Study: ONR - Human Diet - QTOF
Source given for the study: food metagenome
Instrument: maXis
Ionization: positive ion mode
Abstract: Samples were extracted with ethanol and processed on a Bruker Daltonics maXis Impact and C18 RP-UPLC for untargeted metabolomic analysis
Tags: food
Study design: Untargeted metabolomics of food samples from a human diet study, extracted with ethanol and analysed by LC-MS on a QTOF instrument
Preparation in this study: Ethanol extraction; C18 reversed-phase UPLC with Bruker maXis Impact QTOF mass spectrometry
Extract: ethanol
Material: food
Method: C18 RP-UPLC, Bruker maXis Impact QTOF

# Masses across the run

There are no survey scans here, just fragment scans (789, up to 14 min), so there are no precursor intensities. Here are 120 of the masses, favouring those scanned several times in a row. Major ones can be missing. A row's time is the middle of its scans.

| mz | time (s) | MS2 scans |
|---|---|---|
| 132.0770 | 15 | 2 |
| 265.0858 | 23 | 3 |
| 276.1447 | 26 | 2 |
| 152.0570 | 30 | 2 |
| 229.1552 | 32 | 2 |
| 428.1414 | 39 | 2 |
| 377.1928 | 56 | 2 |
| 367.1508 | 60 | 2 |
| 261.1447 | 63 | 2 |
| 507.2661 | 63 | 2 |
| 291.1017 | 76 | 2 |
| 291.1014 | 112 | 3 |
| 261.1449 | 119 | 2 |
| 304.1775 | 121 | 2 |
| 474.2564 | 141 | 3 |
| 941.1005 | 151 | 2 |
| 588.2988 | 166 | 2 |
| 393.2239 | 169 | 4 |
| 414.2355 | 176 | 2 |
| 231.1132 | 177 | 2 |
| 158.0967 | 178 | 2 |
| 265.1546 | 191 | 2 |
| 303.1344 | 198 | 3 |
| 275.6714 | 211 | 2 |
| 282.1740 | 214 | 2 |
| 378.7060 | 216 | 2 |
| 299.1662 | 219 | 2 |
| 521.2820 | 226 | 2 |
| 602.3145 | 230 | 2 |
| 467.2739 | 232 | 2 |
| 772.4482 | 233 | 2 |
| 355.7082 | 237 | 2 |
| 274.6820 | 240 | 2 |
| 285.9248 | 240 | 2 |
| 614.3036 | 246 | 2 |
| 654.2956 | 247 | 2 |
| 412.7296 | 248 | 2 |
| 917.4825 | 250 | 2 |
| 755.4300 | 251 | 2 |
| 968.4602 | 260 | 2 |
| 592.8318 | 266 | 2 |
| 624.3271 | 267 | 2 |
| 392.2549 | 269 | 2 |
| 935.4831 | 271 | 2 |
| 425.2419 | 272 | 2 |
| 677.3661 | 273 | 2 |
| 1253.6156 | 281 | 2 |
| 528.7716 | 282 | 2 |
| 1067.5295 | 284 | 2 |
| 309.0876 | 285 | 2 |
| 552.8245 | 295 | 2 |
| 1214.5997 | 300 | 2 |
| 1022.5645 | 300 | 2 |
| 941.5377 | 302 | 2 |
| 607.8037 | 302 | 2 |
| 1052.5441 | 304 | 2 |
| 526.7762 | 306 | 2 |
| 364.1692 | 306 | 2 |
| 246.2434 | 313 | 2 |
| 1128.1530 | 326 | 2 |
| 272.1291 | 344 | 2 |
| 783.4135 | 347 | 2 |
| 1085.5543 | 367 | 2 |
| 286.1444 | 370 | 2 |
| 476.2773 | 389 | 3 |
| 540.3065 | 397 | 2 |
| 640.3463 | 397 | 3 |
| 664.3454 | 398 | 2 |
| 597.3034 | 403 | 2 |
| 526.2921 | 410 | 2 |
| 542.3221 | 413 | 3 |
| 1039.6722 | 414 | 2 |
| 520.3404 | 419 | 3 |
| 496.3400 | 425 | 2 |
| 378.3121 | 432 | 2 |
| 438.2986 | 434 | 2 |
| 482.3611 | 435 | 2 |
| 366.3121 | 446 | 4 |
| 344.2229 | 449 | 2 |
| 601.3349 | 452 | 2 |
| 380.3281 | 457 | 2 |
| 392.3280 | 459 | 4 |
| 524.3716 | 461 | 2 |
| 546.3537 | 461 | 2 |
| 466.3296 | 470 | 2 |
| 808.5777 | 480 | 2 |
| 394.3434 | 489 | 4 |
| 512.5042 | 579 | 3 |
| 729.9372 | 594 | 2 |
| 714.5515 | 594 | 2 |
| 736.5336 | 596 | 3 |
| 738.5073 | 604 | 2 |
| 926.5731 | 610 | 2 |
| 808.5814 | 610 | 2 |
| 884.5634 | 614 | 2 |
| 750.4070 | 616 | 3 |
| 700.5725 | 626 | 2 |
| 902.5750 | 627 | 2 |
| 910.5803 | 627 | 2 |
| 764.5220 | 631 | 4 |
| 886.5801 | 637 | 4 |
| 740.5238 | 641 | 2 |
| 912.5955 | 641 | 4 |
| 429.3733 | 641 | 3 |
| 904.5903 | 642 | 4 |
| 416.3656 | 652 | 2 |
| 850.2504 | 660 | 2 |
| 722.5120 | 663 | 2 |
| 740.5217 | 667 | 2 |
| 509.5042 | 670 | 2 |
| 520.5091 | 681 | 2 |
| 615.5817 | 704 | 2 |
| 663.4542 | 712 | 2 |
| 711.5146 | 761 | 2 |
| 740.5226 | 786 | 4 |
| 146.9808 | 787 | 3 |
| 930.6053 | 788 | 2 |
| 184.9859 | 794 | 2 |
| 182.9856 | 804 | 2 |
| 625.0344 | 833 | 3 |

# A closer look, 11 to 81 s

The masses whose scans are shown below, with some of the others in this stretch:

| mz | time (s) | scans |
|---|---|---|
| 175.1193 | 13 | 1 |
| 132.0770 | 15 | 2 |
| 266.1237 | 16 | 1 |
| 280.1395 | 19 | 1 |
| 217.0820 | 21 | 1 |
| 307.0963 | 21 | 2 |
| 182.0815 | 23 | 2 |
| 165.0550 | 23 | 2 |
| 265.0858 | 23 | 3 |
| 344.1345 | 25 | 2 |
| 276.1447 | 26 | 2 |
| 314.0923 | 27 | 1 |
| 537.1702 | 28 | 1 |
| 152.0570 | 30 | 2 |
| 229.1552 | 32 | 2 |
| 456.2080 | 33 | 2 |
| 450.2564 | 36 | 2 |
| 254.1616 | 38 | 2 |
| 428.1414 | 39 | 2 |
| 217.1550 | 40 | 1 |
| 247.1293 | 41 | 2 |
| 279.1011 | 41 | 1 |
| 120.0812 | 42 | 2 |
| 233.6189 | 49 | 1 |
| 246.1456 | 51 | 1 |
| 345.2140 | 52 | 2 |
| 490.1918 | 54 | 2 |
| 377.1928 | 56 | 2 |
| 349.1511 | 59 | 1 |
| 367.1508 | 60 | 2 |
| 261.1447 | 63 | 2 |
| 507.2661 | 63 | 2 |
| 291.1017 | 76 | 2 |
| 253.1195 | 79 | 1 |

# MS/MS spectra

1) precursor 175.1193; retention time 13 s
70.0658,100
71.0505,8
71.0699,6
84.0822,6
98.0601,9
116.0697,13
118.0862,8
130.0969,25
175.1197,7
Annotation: Likely Arginine, NC(N)=NCCCC(N)C(=O)O (C6H14N4O2, [M+H]+). Confidence 0.84.
Peak formulas, by exact mass:
  m/z 70.0658 C4H8N+
  m/z 98.0601 C5H8NO+
  m/z 118.0862 C5H12NO2+ (piece *CCCC(N)C(=O)O)
  m/z 130.0969 C5H12N3O+
  m/z 175.1197 C6H15N4O2+ precursor
Ranked candidates for C6H14N4O2 [M+H]+:
  Arginine, NC(N)=NCCCC(N)C(=O)O 0.84
  other 0.16

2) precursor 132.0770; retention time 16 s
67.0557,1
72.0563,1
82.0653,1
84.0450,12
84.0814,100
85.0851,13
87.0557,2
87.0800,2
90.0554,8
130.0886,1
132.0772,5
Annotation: Tentative composition C4H10N3O2+. Much of the strong signal is not assigned to this ion.

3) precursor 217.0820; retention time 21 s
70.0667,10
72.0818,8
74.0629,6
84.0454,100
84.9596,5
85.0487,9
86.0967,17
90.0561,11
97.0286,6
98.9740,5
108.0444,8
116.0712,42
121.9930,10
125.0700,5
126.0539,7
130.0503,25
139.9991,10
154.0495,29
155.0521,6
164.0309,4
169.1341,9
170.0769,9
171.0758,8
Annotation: C8H13N2O5+; most likely C8H12N2O5 as [M+H]+. No structure assigned. Confidence 0.70. Class: Carboxylic acids and derivatives.
Peak formulas, by exact mass:
  m/z 72.0818 C4H10N+
  m/z 84.0454 C4H6NO+
  m/z 86.0967 C5H12N+
  m/z 90.0561 C3H8NO2+
  m/z 97.0286 C5H5O2+
  m/z 108.0444 C6H6NO+
  m/z 116.0712 C5H10NO2+
  m/z 130.0503 C5H8NO3+
  m/z 154.0495 C7H8NO3+

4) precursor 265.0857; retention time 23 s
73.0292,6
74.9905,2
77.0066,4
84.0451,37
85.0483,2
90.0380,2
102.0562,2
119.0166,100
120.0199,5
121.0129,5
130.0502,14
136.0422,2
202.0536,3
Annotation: Likely Glutamyl-S-methylcysteine, CSCC(NC(=O)CCC(N)C(=O)O)C(=O)O (C9H16N2O5S, [M+H]+). Confidence 0.71. Class: Carboxylic acids and derivatives.
Peak formulas, by exact mass:
  m/z 73.0292 C3H5O2+
  m/z 84.0451 C4H6NO+
  m/z 119.0166 C4H7O2S+ (piece *C(CSC)C(=O)O)
  m/z 121.0129 C3H5O5+
  m/z 130.0502 C5H8NO3+ (piece *C(=O)CCC(N)C(=O)O)
Ranked candidates for C9H16N2O5S [M+H]+:
  Glutamyl-S-methylcysteine, CSCC(NC(=O)CCC(N)C(=O)O)C(=O)O 0.71
  other 0.29

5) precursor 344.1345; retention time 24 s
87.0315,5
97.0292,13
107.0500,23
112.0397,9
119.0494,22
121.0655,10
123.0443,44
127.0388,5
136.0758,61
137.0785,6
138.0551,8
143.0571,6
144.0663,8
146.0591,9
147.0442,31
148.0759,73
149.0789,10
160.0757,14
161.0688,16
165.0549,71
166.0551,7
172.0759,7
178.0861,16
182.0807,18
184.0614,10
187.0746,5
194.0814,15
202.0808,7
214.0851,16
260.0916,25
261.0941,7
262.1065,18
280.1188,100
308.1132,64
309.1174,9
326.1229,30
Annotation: [M+H]+ of C15H21NO8; probably N-Fructosyl tyrosine, O=C(O)C(Cc1ccc(O)cc1)NCC1(O)OC(CO)C(O)C1O or a near isomer. Confidence 0.81. Class: Carboxylic acids and derivatives.
Peak formulas, by exact mass:
  m/z 97.0292 C5H5O2+
  m/z 107.0500 C7H7O+
  m/z 112.0397 C5H6NO2+
  m/z 119.0494 C8H7O+
  m/z 121.0655 C8H9O+
  m/z 123.0443 C7H7O2+
  m/z 127.0388 C6H7O3+
  m/z 136.0758 C8H10NO+
  m/z 138.0551 C7H8NO2+
  m/z 144.0663 C6H10NO3+
  m/z 147.0442 C9H7O2+
  m/z 148.0759 C9H10NO+
  m/z 160.0757 C10H10NO+
  m/z 165.0549 C9H9O3+
  m/z 172.0759 C11H10NO+
  m/z 178.0861 C10H12NO2+
  m/z 182.0807 C9H12NO3+
  m/z 184.0614 C8H10NO4+
  m/z 194.0814 C10H12NO3+
  m/z 214.0851 C10H14O5+•
  m/z 260.0916 C14H14NO4+
  m/z 280.1188 C14H18NO5+
  m/z 308.1132 C15H18NO6+
Ranked candidates for C15H21NO8 [M+H]+:
  N-(1-deoxy-fructopyranos-1-yl)-tyrosine betaine, O=C(O)C(Cc1ccc(O)cc1)NCC1(O)OCC(O)C(O)C1O 0.16
  N-Fructosyl tyrosine, O=C(O)C(Cc1ccc(O)cc1)NCC1(O)OC(CO)C(O)C1O 0.16
  O=C(O)C(Cc1ccc(O)cc1)NCC(=O)C(O)C(O)C(O)CO 0.04
  other 0.64

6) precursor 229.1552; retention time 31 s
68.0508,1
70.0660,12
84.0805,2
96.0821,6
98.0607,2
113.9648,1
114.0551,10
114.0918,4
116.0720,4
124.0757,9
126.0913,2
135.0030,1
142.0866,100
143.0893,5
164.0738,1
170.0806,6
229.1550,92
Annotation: Tentatively Tmap, CC(C(=O)N1CCCC1C(=O)[O-])[N+](C)(C)C (C11H21N2O3, [M]+). Confidence 0.69.
Peak formulas, by exact mass:
  m/z 70.0660 C4H8N+
  m/z 114.0551 C5H8NO2+
  m/z 114.0918 C6H12NO+
  m/z 124.0757 C7H10NO+
  m/z 142.0866 C7H12NO2+
  m/z 170.0806 C8H12NO3+
  m/z 229.1550 C11H21N2O3+ precursor
Ranked candidates:
  Tmap, CC(C(=O)N1CCCC1C(=O)[O-])[N+](C)(C)C as [M]+ 0.69
  C[N+](C)(C)CCC(=O)N1CCCC1C(=O)O as [M]+ (in silico) 0.03
  other 0.28

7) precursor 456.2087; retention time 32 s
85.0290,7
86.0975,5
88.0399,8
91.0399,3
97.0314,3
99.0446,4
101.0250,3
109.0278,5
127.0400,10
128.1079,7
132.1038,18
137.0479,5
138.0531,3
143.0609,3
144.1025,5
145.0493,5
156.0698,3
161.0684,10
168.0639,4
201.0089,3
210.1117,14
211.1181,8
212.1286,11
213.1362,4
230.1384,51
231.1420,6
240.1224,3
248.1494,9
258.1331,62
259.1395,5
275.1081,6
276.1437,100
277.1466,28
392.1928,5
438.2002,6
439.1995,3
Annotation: C18H34NO12+; most likely C18H33NO12 as [M+H]+. No structure assigned.

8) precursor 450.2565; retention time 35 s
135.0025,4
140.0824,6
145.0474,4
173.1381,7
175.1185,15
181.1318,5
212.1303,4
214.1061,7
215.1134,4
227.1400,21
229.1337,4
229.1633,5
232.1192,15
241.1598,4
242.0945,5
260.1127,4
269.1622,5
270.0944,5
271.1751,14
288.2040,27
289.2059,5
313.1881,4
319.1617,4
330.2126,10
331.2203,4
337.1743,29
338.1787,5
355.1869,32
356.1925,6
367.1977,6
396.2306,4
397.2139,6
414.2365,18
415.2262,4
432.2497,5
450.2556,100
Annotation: Tentative composition C18H36N5O8+. Confidence 0.68.
Peak formulas, by exact mass:
  m/z 140.0824 C6H10N3O+
  m/z 175.1185 C6H15N4O2+
  m/z 181.1318 C8H15N5+•
  m/z 214.1061 C8H14N4O3+•
  m/z 227.1400 C11H19N2O3+
  m/z 229.1337 C14H17N2O+
  m/z 242.0945 C15H14O3+•
  m/z 260.1127 C11H18NO6+
  m/z 269.1622 C12H21N4O3+
  m/z 270.0944 C7H16N3O8+
  m/z 288.2040 C12H26N5O3+
  m/z 313.1881 C14H25N4O4+
  m/z 319.1617 C12H23N4O6+
  m/z 355.1869 C17H27N2O6+
  m/z 367.1977 C17H27N4O5+
  m/z 414.2365 C18H32N5O6+
  m/z 450.2556 C18H36N5O8+ precursor

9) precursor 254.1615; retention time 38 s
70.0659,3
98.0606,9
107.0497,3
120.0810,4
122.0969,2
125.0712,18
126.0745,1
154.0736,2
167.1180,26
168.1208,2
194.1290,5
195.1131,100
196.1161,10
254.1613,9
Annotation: [M+H]+ of C11H19N5O2; a weak lead is Verpacamide A, NC(N)=NCCCC1NC(=O)C2CCCN2C1=O or something close to it. Confidence 0.68. Class: Carboxylic acids and derivatives.
Peak formulas, by exact mass:
  m/z 98.0606 C5H8NO+
  m/z 120.0810 C8H10N+
  m/z 125.0712 C6H9N2O+
  m/z 167.1180 C9H15N2O+
  m/z 194.1290 C10H16N3O+
  m/z 195.1131 C10H15N2O2+
  m/z 254.1613 C11H20N5O2+ precursor

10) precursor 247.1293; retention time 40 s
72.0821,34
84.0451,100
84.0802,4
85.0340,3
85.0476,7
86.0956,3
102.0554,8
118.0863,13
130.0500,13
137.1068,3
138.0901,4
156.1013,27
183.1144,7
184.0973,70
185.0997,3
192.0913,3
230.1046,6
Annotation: Tentative composition C10H19N2O5+. The call may need more than this one scan. Confidence 0.64.
Peak formulas, by exact mass:
  m/z 84.0451 C4H6NO+
  m/z 84.0802 C5H10N+
  m/z 102.0554 C4H8NO2+
  m/z 118.0863 C5H12NO2+
  m/z 130.0500 C5H8NO3+
  m/z 184.0973 C9H14NO3+

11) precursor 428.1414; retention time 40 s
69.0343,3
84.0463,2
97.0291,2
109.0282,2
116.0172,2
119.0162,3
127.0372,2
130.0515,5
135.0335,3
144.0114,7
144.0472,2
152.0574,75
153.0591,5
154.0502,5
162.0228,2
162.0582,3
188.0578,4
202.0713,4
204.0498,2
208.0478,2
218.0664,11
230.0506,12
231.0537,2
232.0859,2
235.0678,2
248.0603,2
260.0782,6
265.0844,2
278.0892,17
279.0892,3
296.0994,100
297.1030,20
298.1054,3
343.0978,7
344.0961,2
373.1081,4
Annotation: C16H22N5O9+; most likely C16H21N5O9 as [M+H]+. No structure assigned. Confidence 0.83.
Peak formulas, by exact mass:
  m/z 152.0574 C5H6N5O+
  m/z 154.0502 C7H8NO3+
  m/z 188.0578 C8H6N5O+
  m/z 202.0713 C8H12NO5+
  m/z 218.0664 C8H12NO6+
  m/z 230.0506 C5H12NO9+
  m/z 278.0892 C11H12N5O4+
  m/z 296.0994 C11H14N5O5+

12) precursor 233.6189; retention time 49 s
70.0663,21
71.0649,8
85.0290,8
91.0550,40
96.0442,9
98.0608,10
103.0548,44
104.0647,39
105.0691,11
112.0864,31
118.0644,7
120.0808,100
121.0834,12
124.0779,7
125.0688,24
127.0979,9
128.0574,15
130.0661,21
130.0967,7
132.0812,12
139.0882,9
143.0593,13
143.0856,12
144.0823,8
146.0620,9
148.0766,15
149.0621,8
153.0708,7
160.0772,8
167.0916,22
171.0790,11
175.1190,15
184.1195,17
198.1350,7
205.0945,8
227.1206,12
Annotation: No confident match or formula.

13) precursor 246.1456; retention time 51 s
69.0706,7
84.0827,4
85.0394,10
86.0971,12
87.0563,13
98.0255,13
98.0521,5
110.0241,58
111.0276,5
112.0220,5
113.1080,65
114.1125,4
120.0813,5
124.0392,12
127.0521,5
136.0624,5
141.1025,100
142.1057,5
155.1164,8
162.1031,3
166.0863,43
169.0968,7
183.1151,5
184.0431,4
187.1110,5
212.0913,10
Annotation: [M+H]+ of C10H19N3O4; a weak lead is Asn-Leu, CC(C)CC(NC(=O)C(N)CC(N)=O)C(=O)O or something close to it. Confidence 0.64.
Peak formulas, by exact mass:
  m/z 69.0706 C5H9+
  m/z 85.0394 C3H5N2O+
  m/z 86.0971 C5H12N+
  m/z 87.0563 C3H7N2O+
  m/z 110.0241 C5H4NO2+
  m/z 113.1080 C6H13N2+
  m/z 120.0813 C8H10N+
  m/z 124.0392 C6H6NO2+
  m/z 141.1025 C7H13N2O+
  m/z 166.0863 C9H12NO2+
  m/z 169.0968 C8H13N2O2+

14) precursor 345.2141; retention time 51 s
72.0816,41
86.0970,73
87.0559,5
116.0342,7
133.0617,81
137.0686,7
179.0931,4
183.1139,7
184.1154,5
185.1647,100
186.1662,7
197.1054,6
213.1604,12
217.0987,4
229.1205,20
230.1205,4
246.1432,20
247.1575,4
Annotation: C15H29N4O5+; most likely C15H28N4O5 as [M+H]+. No structure assigned. Confidence 0.99.
Peak formulas, by exact mass:
  m/z 72.0816 C4H10N+
  m/z 86.0970 C5H12N+
  m/z 87.0559 C3H7N2O+
  m/z 116.0342 C4H6NO3+
  m/z 133.0617 C4H9N2O3+
  m/z 179.0931 C8H11N4O+
  m/z 183.1139 C9H15N2O2+
  m/z 185.1647 C10H21N2O+
  m/z 213.1604 C11H21N2O2+
  m/z 217.0987 C12H13N2O2+
Ranked candidates for C15H28N4O5 [M+H]+:
  Val-Leu-Asn, CC(C)CC(NC(=O)C(N)C(C)C)C(=O)NC(CC(N)=O)C(=O)O 0.21
  Val-Ile-Asn, CCC(C)C(NC(=O)C(N)C(C)C)C(=O)NC(CC(N)=O)C(=O)O 0.08
  other 0.71

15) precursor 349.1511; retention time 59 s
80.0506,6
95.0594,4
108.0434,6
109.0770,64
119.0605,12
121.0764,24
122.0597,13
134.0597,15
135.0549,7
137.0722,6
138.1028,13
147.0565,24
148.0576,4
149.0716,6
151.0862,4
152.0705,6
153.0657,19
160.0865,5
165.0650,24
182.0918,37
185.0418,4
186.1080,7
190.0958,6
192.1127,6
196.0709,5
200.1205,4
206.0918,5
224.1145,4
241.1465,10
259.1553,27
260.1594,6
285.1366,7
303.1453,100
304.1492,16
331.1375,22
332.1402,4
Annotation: C16H21N4O5+; most likely C16H20N4O5 as [M+H]+. No structure assigned. Confidence 0.85.
Peak formulas, by exact mass:
  m/z 80.0506 C5H6N+
  m/z 109.0770 C6H9N2+
  m/z 119.0605 C7H7N2+
  m/z 121.0764 C7H9N2+
  m/z 122.0597 C7H8NO+
  m/z 134.0597 C8H8NO+
  m/z 135.0549 C7H7N2O+
  m/z 137.0722 C7H9N2O+
  m/z 138.1028 C7H12N3+
  m/z 147.0565 C8H7N2O+
  m/z 149.0716 C8H9N2O+
  m/z 152.0705 C8H10NO2+
  m/z 153.0657 C7H9N2O2+
  m/z 160.0865 C9H10N3+
  m/z 192.1127 C10H14N3O+
  m/z 259.1553 C14H19N4O+
  m/z 303.1453 C15H19N4O3+

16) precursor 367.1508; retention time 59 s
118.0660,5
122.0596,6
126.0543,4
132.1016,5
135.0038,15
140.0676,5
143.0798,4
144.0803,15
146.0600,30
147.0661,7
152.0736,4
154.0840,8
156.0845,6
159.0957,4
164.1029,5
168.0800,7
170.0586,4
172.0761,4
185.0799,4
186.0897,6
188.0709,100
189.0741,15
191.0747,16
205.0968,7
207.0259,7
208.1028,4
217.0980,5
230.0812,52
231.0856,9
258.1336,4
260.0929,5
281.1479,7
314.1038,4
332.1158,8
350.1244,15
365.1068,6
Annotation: C17H23N2O7+; most likely C17H22N2O7 as [M+H]+. No structure assigned. Confidence 0.94.
Peak formulas, by exact mass:
  m/z 118.0660 C8H8N+
  m/z 122.0596 C7H8NO+
  m/z 126.0543 C6H8NO2+
  m/z 132.1016 C6H14NO2+
  m/z 135.0038 C2H3N2O5+
  m/z 144.0803 C10H10N+
  m/z 146.0600 C9H8NO+
  m/z 188.0709 C11H10NO2+
  m/z 205.0968 C11H13N2O2+
  m/z 207.0259 C5H7N2O7+
  m/z 217.0980 C12H13N2O2+
  m/z 230.0812 C13H12NO3+
  m/z 260.0929 C14H14NO4+
  m/z 350.1244 C17H20NO7+
Ranked candidates for C17H22N2O7 [M+H]+:
  Tryptophan 2-C-mannoside, NC(Cc1c(C2OC(CO)C(O)C(O)C2O)[nH]c2ccccc12)C(=O)O 0.29
  1-beta-D-Glucopyranosyl-L-tryptophan, NC(Cc1cn(C2OC(CO)C(O)C(O)C2O)c2ccccc12)C(=O)O 0.09
  NC(Cc1c[nH]c2ccccc12)C(=O)OC1C(O)OC(CO)C(O)C1O 0.04
  other 0.58

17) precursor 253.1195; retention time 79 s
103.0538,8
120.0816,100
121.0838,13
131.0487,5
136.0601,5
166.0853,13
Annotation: [M+H]+ of C12H16N2O4; a weak lead is Ser-phe, NC(CO)C(=O)NC(Cc1ccccc1)C(=O)O or something close to it. Confidence 0.68.
Peak formulas, by exact mass:
  m/z 103.0538 C8H7+
  m/z 120.0816 C8H10N+
  m/z 131.0487 C9H7O+
  m/z 136.0601 C4H10NO4+

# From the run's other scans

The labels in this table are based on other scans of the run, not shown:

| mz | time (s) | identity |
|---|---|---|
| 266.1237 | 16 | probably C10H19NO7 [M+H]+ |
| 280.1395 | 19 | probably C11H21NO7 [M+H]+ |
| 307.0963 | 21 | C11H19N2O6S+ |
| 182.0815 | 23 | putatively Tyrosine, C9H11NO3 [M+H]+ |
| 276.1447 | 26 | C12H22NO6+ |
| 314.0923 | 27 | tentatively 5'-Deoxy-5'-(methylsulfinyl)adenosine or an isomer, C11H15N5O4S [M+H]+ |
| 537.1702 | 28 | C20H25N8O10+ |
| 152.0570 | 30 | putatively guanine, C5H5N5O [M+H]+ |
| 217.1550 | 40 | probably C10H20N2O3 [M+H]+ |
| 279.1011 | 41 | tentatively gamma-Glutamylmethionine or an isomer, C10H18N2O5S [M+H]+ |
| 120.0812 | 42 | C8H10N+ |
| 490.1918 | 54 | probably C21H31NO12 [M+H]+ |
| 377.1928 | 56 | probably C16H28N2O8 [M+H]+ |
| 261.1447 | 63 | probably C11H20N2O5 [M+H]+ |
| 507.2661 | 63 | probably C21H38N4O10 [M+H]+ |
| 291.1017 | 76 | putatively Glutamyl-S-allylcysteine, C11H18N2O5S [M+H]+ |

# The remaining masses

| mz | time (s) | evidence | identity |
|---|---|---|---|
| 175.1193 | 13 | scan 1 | likely Arginine, C6H14N4O2 [M+H]+ |
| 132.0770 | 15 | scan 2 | tentatively C4H10N3O2+ (the spectrum may be mixed) |
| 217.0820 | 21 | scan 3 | probably C8H12N2O5 [M+H]+ |
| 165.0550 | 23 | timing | probably [M+H-NH3]+ of the molecule that gives 182.0815 (putatively Tyrosine) |
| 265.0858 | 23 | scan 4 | likely Glutamyl-S-methylcysteine, C9H16N2O5S [M+H]+ |
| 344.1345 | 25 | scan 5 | likely N-Fructosyl tyrosine or an isomer, C15H21NO8 [M+H]+ |
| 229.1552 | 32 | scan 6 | tentatively Tmap, C11H21N2O3 [M]+ |
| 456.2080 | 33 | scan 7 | probably C18H33NO12 [M+H]+ |
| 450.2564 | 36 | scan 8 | tentatively C18H36N5O8+ |
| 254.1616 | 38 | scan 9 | tentatively Verpacamide A or an isomer, C11H19N5O2 [M+H]+ |
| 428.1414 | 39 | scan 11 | probably C16H21N5O9 [M+H]+ |
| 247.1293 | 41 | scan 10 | tentatively C10H19N2O5+ |
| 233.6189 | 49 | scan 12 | unlabelled |
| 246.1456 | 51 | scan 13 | tentatively Asn-Leu or an isomer, C10H19N3O4 [M+H]+ |
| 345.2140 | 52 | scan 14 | probably C15H28N4O5 [M+H]+ |
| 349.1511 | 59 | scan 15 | probably C16H20N4O5 [M+H]+ |
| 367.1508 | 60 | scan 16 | probably C17H22N2O7 [M+H]+ |
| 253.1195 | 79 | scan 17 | tentatively Ser-phe or an isomer, C12H16N2O4 [M+H]+ |

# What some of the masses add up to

- At 23 s, 2 masses probably come from one molecule, putatively Tyrosine (C9H11NO3): 182.0815 [M+H]+ and 165.0550 [M+H-NH3]+.